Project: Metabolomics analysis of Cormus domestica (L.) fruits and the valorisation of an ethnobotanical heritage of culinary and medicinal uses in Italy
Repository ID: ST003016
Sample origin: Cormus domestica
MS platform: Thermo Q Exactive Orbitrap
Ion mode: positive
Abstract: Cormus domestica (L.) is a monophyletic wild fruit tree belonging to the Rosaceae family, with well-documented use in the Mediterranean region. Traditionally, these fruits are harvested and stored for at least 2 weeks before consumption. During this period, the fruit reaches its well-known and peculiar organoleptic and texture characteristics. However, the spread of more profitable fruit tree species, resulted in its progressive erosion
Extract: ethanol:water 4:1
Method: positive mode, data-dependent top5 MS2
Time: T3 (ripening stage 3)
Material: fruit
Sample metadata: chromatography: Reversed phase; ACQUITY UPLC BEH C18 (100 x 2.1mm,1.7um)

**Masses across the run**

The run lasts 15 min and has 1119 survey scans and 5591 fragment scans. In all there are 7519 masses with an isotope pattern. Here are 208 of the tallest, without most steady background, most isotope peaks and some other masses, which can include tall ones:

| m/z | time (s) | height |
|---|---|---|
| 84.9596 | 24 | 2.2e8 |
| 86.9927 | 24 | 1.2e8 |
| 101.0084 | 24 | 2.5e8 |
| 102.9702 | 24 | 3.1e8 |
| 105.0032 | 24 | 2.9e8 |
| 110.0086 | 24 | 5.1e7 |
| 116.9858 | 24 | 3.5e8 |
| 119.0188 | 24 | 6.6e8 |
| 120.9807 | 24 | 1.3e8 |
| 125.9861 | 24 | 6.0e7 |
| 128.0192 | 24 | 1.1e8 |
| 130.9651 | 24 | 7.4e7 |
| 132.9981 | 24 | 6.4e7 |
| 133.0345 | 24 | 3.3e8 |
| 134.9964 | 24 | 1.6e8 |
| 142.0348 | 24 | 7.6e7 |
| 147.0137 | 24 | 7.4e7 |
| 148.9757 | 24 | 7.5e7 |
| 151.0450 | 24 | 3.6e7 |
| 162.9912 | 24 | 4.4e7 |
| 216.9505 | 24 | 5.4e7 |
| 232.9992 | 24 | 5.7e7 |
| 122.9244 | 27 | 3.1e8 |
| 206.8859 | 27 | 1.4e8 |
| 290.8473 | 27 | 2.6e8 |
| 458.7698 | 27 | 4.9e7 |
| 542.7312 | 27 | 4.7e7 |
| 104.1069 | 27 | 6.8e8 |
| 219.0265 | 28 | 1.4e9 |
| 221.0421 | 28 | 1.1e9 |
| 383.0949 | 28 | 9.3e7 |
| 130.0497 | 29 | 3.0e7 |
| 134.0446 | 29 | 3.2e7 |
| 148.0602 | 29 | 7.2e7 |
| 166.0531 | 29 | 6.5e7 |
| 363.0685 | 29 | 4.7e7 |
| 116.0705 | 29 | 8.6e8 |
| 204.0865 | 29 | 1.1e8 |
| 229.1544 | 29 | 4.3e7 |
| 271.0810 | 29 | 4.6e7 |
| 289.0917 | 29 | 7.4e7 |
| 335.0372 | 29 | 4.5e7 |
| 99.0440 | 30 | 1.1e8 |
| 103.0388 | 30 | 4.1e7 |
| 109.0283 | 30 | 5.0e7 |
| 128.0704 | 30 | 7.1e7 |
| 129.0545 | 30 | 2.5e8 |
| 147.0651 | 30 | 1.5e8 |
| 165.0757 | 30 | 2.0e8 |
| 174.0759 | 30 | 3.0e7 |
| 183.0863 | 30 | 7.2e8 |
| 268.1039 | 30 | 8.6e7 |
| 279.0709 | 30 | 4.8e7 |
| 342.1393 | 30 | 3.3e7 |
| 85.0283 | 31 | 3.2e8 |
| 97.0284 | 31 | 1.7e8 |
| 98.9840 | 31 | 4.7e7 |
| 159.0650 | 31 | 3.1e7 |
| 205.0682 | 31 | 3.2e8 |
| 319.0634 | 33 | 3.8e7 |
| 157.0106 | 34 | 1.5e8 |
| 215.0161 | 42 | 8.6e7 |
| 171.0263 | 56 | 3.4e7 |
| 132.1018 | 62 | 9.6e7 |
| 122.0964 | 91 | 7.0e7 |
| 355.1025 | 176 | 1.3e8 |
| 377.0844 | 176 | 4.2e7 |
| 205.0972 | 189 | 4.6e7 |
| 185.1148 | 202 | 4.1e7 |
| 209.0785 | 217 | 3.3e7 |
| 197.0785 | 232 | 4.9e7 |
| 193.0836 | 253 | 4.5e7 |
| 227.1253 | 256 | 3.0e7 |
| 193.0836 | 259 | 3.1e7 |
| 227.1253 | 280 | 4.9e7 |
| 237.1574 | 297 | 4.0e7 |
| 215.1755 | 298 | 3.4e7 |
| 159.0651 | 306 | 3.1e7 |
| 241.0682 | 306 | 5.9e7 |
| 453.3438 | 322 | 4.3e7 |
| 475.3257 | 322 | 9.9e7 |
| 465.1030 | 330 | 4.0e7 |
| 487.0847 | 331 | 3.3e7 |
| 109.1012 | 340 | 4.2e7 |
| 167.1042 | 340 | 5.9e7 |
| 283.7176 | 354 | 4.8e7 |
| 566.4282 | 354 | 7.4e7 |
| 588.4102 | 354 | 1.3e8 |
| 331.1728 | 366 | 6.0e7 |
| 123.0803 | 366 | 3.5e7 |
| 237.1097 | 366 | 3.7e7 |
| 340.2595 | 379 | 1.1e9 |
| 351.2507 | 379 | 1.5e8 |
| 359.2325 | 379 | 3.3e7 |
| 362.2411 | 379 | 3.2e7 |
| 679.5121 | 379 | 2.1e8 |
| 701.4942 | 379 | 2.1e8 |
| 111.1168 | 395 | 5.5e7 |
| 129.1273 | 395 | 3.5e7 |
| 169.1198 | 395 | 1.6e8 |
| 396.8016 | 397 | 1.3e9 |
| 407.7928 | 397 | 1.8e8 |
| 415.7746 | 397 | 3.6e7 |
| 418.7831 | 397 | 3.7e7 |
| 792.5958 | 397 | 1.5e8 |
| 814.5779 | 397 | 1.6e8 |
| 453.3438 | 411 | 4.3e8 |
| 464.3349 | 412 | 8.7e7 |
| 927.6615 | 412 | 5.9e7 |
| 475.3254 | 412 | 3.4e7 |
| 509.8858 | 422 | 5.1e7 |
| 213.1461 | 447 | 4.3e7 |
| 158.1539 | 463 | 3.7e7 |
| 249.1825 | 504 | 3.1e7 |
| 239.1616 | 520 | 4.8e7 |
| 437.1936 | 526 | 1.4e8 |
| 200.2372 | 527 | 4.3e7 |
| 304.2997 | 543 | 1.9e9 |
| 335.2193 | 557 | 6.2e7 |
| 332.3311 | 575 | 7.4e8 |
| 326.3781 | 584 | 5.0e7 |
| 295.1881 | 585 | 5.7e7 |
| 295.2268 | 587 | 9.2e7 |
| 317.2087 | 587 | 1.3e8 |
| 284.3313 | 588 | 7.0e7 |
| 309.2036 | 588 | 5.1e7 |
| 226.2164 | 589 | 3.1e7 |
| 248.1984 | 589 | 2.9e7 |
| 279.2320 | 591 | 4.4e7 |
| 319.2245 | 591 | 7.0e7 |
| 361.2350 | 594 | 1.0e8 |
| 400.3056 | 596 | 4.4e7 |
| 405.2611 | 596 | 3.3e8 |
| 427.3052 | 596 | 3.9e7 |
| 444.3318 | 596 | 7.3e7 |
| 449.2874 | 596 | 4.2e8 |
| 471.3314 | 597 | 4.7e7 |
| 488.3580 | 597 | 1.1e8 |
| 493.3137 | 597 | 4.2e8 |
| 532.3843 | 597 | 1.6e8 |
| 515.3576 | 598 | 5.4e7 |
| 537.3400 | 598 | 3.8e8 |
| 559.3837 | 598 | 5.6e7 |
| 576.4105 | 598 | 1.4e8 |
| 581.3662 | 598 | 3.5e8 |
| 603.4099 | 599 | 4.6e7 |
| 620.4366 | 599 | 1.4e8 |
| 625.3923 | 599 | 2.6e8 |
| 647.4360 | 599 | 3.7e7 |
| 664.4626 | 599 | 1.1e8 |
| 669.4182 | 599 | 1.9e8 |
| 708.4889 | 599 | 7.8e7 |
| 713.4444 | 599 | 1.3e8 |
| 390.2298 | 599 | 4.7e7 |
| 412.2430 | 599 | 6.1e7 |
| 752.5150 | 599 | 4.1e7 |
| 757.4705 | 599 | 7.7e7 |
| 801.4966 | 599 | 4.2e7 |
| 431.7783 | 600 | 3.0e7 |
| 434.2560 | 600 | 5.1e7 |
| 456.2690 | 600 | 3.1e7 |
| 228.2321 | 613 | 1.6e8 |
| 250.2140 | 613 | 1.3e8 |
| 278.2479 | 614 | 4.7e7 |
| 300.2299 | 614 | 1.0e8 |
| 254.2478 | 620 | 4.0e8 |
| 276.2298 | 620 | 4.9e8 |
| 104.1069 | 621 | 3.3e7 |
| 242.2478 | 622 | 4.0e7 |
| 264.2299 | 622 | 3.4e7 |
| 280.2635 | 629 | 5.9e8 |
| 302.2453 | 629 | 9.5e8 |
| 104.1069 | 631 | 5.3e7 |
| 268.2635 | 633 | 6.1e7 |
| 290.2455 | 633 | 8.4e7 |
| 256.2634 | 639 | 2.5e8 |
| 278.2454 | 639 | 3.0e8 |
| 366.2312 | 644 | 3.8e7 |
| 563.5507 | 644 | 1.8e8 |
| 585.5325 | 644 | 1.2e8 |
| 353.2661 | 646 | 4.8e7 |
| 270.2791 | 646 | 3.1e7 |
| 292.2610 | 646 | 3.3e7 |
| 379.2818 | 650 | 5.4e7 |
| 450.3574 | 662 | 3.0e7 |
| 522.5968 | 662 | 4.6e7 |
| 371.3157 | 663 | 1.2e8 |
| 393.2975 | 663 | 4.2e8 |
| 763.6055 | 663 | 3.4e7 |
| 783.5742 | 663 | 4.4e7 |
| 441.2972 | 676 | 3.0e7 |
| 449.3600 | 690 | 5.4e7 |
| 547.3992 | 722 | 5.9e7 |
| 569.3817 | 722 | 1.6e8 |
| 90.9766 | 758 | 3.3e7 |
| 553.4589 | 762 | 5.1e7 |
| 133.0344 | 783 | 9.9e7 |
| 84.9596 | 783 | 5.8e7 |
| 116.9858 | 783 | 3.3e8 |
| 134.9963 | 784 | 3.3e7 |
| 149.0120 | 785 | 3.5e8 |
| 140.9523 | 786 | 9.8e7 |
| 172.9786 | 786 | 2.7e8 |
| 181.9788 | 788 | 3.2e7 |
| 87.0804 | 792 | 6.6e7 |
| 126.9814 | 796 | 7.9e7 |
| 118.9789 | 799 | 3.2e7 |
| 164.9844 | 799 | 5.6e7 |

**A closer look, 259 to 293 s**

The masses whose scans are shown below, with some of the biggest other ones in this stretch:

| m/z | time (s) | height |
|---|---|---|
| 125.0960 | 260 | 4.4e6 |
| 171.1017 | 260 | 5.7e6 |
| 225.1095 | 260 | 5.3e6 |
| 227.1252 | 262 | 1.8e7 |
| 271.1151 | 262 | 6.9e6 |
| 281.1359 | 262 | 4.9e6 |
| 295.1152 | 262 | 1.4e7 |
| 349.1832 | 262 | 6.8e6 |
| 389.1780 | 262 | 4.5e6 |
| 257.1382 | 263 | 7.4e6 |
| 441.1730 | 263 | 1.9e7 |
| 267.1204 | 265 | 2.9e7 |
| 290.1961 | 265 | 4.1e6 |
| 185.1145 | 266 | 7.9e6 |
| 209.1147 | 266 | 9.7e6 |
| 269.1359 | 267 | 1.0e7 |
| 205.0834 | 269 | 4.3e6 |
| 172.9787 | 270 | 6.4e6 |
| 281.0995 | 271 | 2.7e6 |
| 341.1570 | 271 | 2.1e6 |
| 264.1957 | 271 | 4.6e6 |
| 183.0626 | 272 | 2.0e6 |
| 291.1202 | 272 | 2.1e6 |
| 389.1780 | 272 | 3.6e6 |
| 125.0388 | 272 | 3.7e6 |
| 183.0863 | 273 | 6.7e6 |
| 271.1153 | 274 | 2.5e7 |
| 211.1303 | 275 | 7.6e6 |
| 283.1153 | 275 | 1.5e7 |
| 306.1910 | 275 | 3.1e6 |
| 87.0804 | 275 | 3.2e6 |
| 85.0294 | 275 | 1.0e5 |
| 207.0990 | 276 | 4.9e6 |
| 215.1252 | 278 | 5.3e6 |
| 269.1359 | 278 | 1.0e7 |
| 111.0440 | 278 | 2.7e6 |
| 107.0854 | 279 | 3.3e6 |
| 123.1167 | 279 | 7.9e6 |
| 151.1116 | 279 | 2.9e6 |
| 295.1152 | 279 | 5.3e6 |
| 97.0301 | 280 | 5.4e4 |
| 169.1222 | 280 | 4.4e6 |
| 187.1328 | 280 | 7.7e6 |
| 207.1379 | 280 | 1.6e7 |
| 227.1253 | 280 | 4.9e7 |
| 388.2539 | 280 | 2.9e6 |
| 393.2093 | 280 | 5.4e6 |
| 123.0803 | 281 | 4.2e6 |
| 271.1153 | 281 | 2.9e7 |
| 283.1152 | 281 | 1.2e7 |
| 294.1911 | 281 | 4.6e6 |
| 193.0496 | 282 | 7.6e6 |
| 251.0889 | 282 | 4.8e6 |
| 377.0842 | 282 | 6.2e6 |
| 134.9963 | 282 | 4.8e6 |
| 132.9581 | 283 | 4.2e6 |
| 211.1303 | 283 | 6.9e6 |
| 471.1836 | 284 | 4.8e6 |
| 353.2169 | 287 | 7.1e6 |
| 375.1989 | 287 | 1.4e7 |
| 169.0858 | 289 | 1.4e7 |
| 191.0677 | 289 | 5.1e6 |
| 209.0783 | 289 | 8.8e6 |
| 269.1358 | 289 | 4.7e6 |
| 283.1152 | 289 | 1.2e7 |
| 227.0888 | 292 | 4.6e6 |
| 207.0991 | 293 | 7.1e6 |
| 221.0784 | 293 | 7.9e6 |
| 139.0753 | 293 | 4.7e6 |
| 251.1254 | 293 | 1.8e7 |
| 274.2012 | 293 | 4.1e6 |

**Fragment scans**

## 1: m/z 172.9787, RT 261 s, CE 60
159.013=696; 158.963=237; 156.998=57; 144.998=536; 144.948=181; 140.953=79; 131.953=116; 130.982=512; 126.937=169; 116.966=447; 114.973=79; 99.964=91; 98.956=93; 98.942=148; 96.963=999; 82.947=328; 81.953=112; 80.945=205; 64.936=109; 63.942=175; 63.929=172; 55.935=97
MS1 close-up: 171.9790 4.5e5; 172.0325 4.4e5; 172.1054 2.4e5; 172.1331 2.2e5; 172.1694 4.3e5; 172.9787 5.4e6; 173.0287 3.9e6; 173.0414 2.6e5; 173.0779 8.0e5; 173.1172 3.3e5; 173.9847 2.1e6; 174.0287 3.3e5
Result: Reads as inorganic or metal-containing ion. The spectrum may be mixed.

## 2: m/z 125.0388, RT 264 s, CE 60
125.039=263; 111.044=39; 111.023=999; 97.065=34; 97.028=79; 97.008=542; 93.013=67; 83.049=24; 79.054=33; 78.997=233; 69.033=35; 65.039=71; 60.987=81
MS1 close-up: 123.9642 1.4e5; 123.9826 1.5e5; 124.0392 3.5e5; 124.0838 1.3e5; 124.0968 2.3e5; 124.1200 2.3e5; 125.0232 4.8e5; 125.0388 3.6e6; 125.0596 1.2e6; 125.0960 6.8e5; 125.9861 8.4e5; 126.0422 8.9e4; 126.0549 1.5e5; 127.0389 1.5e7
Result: Likely aluminium adduct ion: AlC2H10O4+.

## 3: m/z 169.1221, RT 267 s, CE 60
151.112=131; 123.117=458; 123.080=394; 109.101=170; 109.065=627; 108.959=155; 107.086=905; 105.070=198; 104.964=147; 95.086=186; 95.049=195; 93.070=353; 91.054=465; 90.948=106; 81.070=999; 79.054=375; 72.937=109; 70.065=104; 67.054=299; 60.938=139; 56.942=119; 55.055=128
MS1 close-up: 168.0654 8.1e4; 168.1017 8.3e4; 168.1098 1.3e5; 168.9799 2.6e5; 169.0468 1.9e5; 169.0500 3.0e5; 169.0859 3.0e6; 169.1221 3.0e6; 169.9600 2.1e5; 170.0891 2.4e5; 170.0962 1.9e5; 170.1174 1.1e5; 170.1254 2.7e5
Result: Level 4: C10H17O2+.
Peaks:
- 55.055 C4H7+
- 67.054 C5H7+
- 79.054 C6H7+ loss of C4H10O2
- 81.070 C6H9+ loss of C4H8O2
- 91.054 C7H7+
- 93.070 C7H9+ loss of C3H8O2
- 95.049 C6H7O+ loss of C4H10O
- 95.086 C7H11+ loss of C3H6O2
- 105.070 C8H9+
- 107.086 C8H11+ loss of C2H6O2
- 109.065 C7H9O+ loss of C3H8O
- 109.101 C8H13+ loss of C2H4O2
- 123.080 C8H11O+ loss of C2H6O
- 123.117 C9H15+ loss of CH2O2
- 151.112 C10H15O+ loss of H2O

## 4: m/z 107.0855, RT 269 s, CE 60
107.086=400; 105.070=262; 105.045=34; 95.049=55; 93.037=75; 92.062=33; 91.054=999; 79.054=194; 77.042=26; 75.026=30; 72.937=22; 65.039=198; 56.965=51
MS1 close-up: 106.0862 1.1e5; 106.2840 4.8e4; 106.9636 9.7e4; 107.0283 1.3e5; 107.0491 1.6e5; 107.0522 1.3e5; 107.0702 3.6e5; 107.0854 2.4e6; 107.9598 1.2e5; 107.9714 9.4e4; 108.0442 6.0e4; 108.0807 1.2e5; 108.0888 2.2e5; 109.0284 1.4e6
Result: The ion is C8H11+.
Peaks:
- 65.039 C5H5+ loss of C3H6
- 79.054 C6H7+ loss of C2H4
- 91.054 C7H7+ loss of CH4
- 107.086 C8H11+ (precursor)
Ranked candidates for C8H12O [M+H-H2O]+:
- 2,5-dimethylcyclohexa-2,4-dien-1-ol, CC1=CC=C(C)C(O)C1 0.07
- 1,5-dimethylcyclohexa-2,4-dien-1-ol, CC1=CC=CC(C)(O)C1 0.06
- 1,4-dimethylcyclohexa-2,4-dien-1-ol, CC1=CCC(C)(O)C=C1 0.05
- other 0.82

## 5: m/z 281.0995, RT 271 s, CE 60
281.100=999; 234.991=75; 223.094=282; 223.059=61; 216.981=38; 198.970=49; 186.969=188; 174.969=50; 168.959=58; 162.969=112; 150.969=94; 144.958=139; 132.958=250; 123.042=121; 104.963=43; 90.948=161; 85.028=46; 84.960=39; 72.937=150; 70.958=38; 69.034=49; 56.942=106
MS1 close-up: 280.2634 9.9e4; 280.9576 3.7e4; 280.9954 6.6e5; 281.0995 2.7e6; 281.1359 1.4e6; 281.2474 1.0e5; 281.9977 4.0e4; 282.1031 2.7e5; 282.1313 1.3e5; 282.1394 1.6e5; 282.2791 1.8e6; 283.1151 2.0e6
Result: Ion C12H18NaO6+, likely [M+Na]+ of C12H18O6; structure open.

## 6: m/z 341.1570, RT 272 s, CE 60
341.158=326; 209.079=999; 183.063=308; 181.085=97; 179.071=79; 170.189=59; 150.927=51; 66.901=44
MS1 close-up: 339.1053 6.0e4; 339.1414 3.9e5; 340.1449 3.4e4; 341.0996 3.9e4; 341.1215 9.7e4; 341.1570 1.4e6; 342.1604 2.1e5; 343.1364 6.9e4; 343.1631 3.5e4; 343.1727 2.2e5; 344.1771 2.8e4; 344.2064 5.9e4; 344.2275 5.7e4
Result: Ion C15H26NaO7+, likely [M+Na]+ of C15H26O7; structure open.
Peaks:
- 179.071 C10H11O3+
- 183.063 C7H12NaO4+
- 209.079 C9H14NaO4+
- 341.158 C15H26NaO7+ (precursor)

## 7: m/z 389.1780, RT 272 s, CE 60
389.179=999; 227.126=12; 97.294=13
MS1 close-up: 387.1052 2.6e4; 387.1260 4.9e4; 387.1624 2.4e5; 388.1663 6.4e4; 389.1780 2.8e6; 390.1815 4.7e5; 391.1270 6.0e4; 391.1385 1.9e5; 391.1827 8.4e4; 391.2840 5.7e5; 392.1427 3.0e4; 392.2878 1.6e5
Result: The ion is C16H30NaO9+. This scan alone may not settle the call.

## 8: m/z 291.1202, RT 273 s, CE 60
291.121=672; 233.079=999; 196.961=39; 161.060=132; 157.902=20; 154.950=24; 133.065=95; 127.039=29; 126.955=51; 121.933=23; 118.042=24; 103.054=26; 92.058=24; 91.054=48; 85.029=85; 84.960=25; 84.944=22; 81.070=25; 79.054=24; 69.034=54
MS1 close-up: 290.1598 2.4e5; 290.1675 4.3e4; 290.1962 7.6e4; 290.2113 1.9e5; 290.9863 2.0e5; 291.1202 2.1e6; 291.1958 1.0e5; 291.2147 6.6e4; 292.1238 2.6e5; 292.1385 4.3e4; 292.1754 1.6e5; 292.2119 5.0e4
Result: Ion C14H20NaO5+, likely [M+Na]+ of C14H20O5; structure open.
Peaks:
- 69.034 C4H5O+
- 85.029 C4H5O2+
- 91.054 C7H7+
- 133.065 C9H9O+
- 161.060 C10H9O2+
- 233.079 C11H14NaO4+ loss of C3H6O
- 291.121 C14H20NaO5+ (precursor)

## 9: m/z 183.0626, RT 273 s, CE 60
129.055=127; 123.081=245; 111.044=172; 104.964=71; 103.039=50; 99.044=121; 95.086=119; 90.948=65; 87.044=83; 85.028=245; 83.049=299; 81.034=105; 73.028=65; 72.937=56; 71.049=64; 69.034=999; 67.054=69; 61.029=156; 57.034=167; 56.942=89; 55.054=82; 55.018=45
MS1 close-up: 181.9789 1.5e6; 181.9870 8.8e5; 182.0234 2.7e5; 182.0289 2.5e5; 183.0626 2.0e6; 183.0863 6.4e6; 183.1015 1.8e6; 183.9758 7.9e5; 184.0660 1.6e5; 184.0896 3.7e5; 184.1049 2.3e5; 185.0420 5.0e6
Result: Tentative composition C7H12NaO4+. The spectrum may be mixed.
Peaks:
- 55.018 C3H3O+
- 55.054 C4H7+
- 57.034 C3H5O+
- 61.029 C2H5O2+
- 67.054 C5H7+
- 69.034 C4H5O+
- 71.049 C4H7O+
- 73.028 C3H5O2+
- 81.034 C5H5O+
- 83.049 C5H7O+
- 85.028 C4H5O2+ loss of C3H7NaO2
- 87.044 C4H7O2+ loss of C3H5NaO2
- 99.044 C5H7O2+ loss of C2H5NaO2
- 103.039 C4H7O3+ loss of C3H5NaO
- 111.044 C6H7O2+
- 129.055 C6H9O3+ loss of CH3NaO

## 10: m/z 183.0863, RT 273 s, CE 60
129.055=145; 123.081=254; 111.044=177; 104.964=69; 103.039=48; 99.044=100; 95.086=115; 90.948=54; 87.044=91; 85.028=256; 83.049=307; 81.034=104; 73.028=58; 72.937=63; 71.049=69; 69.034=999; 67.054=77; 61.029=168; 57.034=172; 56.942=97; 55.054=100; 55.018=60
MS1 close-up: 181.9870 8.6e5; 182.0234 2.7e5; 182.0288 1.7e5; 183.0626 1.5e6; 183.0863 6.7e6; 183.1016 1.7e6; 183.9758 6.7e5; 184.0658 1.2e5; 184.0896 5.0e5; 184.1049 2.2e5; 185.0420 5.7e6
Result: Formula C6H14O6, ion [M+H]+. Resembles Mannitol (C(O)(CO)C(O)C(O)C(O)CO) but not peak for peak; possibly an isomer. Compound class: Organooxygen compounds.
Peaks:
- 55.018 C3H3O+
- 55.054 C4H7+
- 57.034 C3H5O+
- 61.029 C2H5O2+
- 67.054 C5H7+
- 69.034 C4H5O+
- 71.049 C4H7O+
- 73.028 C3H5O2+
- 81.034 C5H5O+
- 83.049 C5H7O+
- 85.028 C4H5O2+
- 87.044 C4H7O2+
- 99.044 C5H7O2+
- 103.039 C4H7O3+
- 111.044 C6H7O2+
- 129.055 C6H9O3+ loss of 3 H2O

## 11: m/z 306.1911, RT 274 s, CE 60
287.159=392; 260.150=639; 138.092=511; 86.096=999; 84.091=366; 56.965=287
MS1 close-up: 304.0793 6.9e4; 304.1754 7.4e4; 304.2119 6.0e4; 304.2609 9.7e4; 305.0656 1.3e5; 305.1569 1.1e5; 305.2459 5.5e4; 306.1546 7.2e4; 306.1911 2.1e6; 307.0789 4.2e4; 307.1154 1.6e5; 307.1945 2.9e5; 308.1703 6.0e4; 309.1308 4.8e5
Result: The ion is C14H28NO6+.
Peaks:
- 86.096 C5H12N+
- 138.092 C8H12NO+
- 260.150 C12H22NO5+ loss of C2H6O
Ranked candidates for C14H27NO6 [M+H]+:
- amiprilose, CN(C)CCCOC1C(C(O)CO)OC2OC(C)(C)OC21 0.47
- other 0.53

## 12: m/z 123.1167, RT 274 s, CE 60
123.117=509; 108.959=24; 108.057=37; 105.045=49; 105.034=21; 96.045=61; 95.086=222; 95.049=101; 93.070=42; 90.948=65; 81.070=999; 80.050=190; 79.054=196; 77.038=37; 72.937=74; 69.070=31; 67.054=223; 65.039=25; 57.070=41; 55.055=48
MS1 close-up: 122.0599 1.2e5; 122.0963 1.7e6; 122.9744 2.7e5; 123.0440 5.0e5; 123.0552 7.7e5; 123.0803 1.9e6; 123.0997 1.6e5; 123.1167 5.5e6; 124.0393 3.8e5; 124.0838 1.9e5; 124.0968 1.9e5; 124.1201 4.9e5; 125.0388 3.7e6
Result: The ion is C9H15+.
Peaks:
- 55.055 C4H7+ loss of C5H8
- 57.070 C4H9+ loss of C5H6
- 67.054 C5H7+ loss of C4H8
- 79.054 C6H7+ loss of C3H8
- 81.070 C6H9+ loss of C3H6
- 93.070 C7H9+ loss of C2H6
- 95.086 C7H11+ loss of C2H4
- 123.117 C9H15+ (precursor)

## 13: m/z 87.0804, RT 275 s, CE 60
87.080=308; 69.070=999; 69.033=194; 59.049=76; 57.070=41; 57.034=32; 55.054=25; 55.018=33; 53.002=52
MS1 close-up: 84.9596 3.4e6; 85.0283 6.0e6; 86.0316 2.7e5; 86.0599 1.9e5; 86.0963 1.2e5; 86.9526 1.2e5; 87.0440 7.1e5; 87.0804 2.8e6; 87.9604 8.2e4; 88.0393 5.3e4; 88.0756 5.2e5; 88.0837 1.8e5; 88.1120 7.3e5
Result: Ion C5H11O+, likely [M+H]+ of C5H10O; structure open.
Peaks:
- 57.070 C4H9+ loss of CH2O
- 59.049 C3H7O+ loss of C2H4
- 69.070 C5H9+ loss of H2O
- 87.080 C5H11O+ (precursor)
Ranked candidates for C5H10O [M+H]+:
- Cyclopentanol, OC1CCCC1 0.25
- 2-Methyltetrahydrofuran, CC1CCCO1 0.05
- Isoprenol, C=C(C)CCO 0.04
- Tetrahydropyran, C1CCOCC1 0.03
- other 0.63

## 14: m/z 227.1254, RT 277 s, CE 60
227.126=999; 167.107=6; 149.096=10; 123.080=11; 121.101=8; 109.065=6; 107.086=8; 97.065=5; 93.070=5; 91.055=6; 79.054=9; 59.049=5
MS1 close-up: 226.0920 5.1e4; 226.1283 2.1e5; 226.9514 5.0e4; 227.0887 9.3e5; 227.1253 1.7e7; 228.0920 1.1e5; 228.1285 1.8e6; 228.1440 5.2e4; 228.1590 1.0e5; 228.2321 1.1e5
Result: Ion C10H20NaO4+, likely [M+Na]+ of C10H20O4; structure open. This scan alone may not settle the call.
Peaks:
- 59.049 C3H7O+
- 79.054 C6H7+
- 91.055 C7H7+
- 93.070 C7H9+
- 97.065 C6H9O+
- 107.086 C8H11+
- 109.065 C7H9O+
- 121.101 C9H13+
- 123.080 C8H11O+
- 149.096 C10H13O+
- 167.107 C10H15O2+
- 227.126 C10H20NaO4+ (precursor)

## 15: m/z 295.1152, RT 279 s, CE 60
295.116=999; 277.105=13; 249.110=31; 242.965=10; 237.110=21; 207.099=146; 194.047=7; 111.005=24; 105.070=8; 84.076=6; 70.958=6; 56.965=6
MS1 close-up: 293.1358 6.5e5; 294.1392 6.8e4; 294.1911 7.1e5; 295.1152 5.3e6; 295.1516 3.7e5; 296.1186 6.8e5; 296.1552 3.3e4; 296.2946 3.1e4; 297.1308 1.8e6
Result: Ion C13H20NaO6+, likely [M+Na]+ of C13H20O6; structure open.
Peaks:
- 105.070 C8H9+
- 111.005 C3H4NaO3+
- 207.099 C10H16NaO3+ loss of C3H4O3
- 237.110 C11H18NaO4+ loss of C2H2O2
- 249.110 C12H18NaO4+ loss of CH2O2
- 277.105 C13H18NaO5+ loss of H2O
- 295.116 C13H20NaO6+ (precursor)

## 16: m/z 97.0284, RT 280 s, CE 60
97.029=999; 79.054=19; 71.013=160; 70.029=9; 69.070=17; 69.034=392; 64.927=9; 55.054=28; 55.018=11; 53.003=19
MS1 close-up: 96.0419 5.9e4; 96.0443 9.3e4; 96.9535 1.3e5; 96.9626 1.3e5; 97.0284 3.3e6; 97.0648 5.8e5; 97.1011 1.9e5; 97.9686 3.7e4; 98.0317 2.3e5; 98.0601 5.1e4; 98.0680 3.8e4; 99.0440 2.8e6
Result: The ion is C5H5O2+.
Peaks:
- 53.003 C3HO+ loss of C2H4O
- 69.034 C4H5O+ loss of CO
- 71.013 C3H3O2+ loss of C2H2
- 97.029 C5H5O2+ (precursor)

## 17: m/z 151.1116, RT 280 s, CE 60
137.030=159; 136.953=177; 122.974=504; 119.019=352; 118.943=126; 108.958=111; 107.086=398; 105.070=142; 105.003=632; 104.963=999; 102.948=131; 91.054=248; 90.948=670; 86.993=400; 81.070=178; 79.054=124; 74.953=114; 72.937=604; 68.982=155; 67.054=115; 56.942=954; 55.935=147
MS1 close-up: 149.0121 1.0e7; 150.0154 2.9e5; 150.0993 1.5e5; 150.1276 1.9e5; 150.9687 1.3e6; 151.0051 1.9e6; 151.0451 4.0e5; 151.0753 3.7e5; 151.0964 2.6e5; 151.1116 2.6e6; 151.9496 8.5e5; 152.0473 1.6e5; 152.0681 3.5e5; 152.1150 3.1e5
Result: The ion is C10H15O+. Much of the strong signal is not assigned to this ion. The spectrum may be mixed.

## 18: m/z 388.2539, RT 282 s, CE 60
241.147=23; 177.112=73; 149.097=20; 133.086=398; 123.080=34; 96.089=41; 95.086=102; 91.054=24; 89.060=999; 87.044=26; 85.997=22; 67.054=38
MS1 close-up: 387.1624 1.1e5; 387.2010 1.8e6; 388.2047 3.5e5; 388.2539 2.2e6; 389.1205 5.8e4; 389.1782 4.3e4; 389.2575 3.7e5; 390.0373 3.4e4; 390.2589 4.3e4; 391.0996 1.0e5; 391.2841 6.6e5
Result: Likely Octaethylene glycol, OCCOCCOCCOCCOCCOCCOCCOCCO (C16H34O9, [M+NH4]+). Likely class: Organooxygen compounds.
Peaks:
- 89.060 C4H9O2+
- 95.086 C7H11+
- 133.086 C6H13O3+
- 177.112 C8H17O4+
Ranked candidates for C16H34O9 [M+NH4]+:
- Octaethylene glycol, OCCOCCOCCOCCOCCOCCOCCOCCO 0.90
- other 0.10

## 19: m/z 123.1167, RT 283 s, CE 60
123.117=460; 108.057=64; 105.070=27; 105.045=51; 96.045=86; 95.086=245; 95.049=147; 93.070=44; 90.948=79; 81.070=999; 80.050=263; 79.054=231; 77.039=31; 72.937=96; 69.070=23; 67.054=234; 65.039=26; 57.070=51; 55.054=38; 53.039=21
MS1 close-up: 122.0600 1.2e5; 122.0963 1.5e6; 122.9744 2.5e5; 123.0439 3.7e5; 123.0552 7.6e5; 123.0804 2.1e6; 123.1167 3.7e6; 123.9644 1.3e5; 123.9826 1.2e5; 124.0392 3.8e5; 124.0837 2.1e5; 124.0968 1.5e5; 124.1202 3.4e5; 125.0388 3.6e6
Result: The ion is C9H15+. Possibly formed in the source.
Peaks:
- 57.070 C4H9+ loss of C5H6
- 67.054 C5H7+ loss of C4H8
- 79.054 C6H7+ loss of C3H8
- 81.070 C6H9+ loss of C3H6
- 93.070 C7H9+ loss of C2H6
- 95.086 C7H11+ loss of C2H4
- 123.117 C9H15+ (precursor)

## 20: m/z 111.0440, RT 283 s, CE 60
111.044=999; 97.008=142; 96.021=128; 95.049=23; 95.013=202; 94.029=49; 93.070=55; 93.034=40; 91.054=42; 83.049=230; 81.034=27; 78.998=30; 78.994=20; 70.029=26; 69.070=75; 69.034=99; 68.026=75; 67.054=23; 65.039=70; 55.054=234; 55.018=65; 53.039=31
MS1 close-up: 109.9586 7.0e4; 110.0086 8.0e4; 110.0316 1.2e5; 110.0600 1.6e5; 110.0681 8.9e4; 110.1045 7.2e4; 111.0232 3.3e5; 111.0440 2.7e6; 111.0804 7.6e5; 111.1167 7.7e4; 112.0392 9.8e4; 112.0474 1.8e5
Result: The ion is C6H7O2+.
Peaks:
- 53.039 C4H5+ loss of C2H2O2
- 55.018 C3H3O+ loss of C3H4O
- 55.054 C4H7+ loss of C2O2
- 65.039 C5H5+ loss of CH2O2
- 67.054 C5H7+ loss of CO2
- 69.034 C4H5O+ loss of C2H2O
- 81.034 C5H5O+ loss of CH2O
- 83.049 C5H7O+ loss of CO
- 93.034 C6H5O+ loss of H2O
- 95.013 C5H3O2+ loss of CH4
- 96.021 C5H4O2+•
- 111.044 C6H7O2+ (precursor)

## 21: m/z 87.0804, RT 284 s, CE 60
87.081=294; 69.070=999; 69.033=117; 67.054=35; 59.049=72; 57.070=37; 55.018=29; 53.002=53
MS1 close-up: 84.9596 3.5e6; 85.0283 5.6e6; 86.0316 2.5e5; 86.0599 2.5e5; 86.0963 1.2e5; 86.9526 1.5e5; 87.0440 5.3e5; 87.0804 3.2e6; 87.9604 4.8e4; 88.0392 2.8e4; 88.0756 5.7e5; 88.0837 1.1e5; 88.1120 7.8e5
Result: Ion C5H11O+, likely [M+H]+ of C5H10O; structure open.
Peaks:
- 59.049 C3H7O+ loss of C2H4
- 69.070 C5H9+ loss of H2O
- 87.081 C5H11O+ (precursor)
Ranked candidates for C5H10O [M+H]+:
- Cyclopentanol, OC1CCCC1 0.25
- 2-Methyltetrahydrofuran, CC1CCCO1 0.05
- Isoprenol, C=C(C)CCO 0.04
- Tetrahydropyran, C1CCOCC1 0.03
- other 0.63

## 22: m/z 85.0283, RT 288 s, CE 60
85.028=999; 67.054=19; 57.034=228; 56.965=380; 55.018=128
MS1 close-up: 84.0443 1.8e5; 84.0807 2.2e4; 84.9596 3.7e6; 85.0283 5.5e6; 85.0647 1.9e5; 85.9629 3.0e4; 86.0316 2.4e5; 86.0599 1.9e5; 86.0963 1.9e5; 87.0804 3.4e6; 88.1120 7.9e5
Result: The ion is C4H5O2+.

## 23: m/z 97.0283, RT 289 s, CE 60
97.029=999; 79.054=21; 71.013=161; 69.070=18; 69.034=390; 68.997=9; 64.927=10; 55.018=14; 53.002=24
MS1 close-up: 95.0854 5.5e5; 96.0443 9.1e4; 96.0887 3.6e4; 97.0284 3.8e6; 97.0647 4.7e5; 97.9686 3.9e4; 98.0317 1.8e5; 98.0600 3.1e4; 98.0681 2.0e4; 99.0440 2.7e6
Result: The ion is C5H5O2+.
Peaks:
- 53.002 C3HO+ loss of C2H4O
- 69.034 C4H5O+ loss of CO
- 71.013 C3H3O2+ loss of C2H2
- 97.029 C5H5O2+ (precursor)

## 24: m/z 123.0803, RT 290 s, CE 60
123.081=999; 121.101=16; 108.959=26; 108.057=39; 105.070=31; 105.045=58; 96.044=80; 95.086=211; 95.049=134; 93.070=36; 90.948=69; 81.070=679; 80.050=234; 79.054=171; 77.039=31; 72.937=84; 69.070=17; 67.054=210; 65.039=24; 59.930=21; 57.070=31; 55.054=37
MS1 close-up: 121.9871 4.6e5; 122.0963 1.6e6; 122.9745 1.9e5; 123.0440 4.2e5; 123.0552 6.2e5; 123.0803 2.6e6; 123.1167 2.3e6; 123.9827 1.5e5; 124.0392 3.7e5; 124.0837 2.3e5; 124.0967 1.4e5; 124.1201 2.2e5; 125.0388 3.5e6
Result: Ion C8H11O+, likely [M+H]+ of C8H10O; structure open. Likely class: Phenols.
Peaks:
- 55.054 C4H7+ loss of C4H4O
- 57.070 C4H9+ loss of C4H2O
- 67.054 C5H7+ loss of C3H4O
- 77.039 C6H5+ loss of C2H6O
- 79.054 C6H7+ loss of C2H4O
- 81.070 C6H9+ loss of C2H2O
- 93.070 C7H9+ loss of CH2O
- 95.049 C6H7O+ loss of C2H4
- 95.086 C7H11+ loss of CO
- 105.070 C8H9+ loss of H2O
- 123.081 C8H11O+ (precursor)
Ranked candidates for C8H10O [M+H]+:
- 3,4-Xylenol, Cc1ccc(O)cc1C 0.06
- 2-Methylbenzyl alcohol, Cc1ccccc1CO 0.04
- 2,4-dimethylphenol, Cc1ccc(O)c(C)c1 0.04
- 4-Ethylphenol, CCc1ccc(O)cc1 0.04
- 2,6-Xylenol, Cc1cccc(C)c1O 0.04
- other 0.78

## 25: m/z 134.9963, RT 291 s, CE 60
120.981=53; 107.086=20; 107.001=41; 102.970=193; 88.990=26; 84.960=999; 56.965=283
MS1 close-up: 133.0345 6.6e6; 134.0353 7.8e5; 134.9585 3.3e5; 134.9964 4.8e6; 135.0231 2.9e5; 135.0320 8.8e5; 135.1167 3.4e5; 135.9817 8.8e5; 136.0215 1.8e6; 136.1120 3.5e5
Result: Likely calcium adduct ion: CaC2H7O4+.

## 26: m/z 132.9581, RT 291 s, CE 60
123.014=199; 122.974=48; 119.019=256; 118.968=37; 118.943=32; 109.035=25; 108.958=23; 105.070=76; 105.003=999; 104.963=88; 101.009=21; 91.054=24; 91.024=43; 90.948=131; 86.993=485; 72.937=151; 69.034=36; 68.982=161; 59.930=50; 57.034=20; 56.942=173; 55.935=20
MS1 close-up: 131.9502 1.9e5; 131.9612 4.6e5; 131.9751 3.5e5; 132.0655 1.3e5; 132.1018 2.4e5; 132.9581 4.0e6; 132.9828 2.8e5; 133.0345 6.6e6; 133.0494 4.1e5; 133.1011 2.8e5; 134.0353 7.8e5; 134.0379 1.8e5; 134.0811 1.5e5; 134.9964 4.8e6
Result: Formula: undetermined. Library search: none. The spectrum may be mixed.

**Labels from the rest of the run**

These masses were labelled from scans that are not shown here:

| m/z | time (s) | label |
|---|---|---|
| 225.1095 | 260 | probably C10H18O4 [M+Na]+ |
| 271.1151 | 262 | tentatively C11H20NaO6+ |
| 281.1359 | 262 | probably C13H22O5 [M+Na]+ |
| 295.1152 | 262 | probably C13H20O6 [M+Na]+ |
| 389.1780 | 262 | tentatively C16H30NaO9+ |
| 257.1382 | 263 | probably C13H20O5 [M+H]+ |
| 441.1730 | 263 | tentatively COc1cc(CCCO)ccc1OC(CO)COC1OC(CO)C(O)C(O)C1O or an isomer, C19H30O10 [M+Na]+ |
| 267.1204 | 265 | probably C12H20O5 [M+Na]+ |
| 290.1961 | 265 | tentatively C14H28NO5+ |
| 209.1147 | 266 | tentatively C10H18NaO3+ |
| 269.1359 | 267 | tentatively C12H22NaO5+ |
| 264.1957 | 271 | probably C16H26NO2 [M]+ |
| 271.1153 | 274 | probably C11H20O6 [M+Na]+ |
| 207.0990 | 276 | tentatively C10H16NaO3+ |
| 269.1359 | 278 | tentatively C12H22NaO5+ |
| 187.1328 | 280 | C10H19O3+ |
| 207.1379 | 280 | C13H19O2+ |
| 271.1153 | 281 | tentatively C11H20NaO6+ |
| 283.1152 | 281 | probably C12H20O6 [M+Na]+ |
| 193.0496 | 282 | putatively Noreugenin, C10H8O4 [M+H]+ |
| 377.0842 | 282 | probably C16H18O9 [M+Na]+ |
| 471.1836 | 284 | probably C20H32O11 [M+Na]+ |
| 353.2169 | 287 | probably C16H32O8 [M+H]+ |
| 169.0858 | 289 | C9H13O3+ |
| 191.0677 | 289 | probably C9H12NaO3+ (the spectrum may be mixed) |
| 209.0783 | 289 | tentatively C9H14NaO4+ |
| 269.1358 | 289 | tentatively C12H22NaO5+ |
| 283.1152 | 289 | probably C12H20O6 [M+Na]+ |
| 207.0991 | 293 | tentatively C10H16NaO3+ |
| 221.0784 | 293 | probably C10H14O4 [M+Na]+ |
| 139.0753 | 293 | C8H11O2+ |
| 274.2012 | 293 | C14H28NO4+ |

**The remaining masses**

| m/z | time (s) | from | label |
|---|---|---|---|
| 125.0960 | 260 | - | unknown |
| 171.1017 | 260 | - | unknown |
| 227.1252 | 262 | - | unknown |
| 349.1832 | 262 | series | probably a PEG-type polymer or detergent, in a series 44.026 Da apart in neutral mass |
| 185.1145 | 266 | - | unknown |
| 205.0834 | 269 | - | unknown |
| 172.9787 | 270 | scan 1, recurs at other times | probably an inorganic or metal-containing ion (perhaps background, or a peak's tail) |
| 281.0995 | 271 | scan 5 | probably C12H18O6 [M+Na]+ |
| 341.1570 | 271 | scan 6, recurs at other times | probably C15H26O7 [M+Na]+ (perhaps background, or a peak's tail) |
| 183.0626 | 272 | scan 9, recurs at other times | tentatively C7H12NaO4+ (the spectrum may be mixed) (perhaps background, or a peak's tail) |
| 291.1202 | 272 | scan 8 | probably C14H20O5 [M+Na]+ |
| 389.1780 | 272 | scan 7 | probably C16H30NaO9+ |
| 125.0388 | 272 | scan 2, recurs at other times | probably an aluminium adduct ion (perhaps background, or a peak's tail) |
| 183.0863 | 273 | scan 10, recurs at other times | tentatively Mannitol or an isomer, C6H14O6 [M+H]+ (perhaps background, or a peak's tail) |
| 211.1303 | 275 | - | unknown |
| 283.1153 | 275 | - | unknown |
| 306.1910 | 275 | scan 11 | C14H28NO6+ |
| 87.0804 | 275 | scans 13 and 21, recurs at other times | probably C5H10O [M+H]+ (perhaps background, or a peak's tail) |
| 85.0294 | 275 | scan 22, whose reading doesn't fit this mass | unknown |
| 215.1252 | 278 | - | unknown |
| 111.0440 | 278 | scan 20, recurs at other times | C6H7O2+ (perhaps background, or a peak's tail) |
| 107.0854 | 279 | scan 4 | C8H11+ |
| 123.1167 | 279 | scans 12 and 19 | C9H15+ |
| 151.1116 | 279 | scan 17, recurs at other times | probably C10H15O+ (the spectrum may be mixed) (perhaps background, or a peak's tail) |
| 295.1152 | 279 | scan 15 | probably C13H20O6 [M+Na]+ |
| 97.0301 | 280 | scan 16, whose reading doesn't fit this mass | unknown |
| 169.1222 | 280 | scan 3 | C10H17O2+ |
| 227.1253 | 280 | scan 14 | probably C10H20O4 [M+Na]+ |
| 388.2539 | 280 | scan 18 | likely Octaethylene glycol, C16H34O9 [M+NH4]+, usually a lab contaminant |
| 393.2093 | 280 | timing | probably [M+Na]+ of the molecule that gives 388.2539 (likely Octaethylene glycol), usually a lab contaminant |
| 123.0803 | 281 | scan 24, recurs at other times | probably C8H10O [M+H]+ (perhaps background, or a peak's tail) |
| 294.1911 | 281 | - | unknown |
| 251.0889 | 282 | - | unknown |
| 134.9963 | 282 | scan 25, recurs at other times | probably a calcium adduct ion (perhaps background, or a peak's tail) |
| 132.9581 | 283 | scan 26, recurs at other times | unknown (perhaps background, or a peak's tail) |
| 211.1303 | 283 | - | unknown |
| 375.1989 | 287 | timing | probably [M+Na]+ of the molecule that gives 353.2169 (C16H32O8) |
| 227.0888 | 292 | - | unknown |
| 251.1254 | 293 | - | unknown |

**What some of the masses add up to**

- At 280 s, 2 masses probably come from one molecule, likely Octaethylene glycol (C16H34O9), usually a lab contaminant: 388.2539 [M+NH4]+ and 393.2093 [M+Na]+.
- At 287 s, 2 masses probably come from one molecule, C16H32O8: 353.2169 [M+H]+ and 375.1989 [M+Na]+.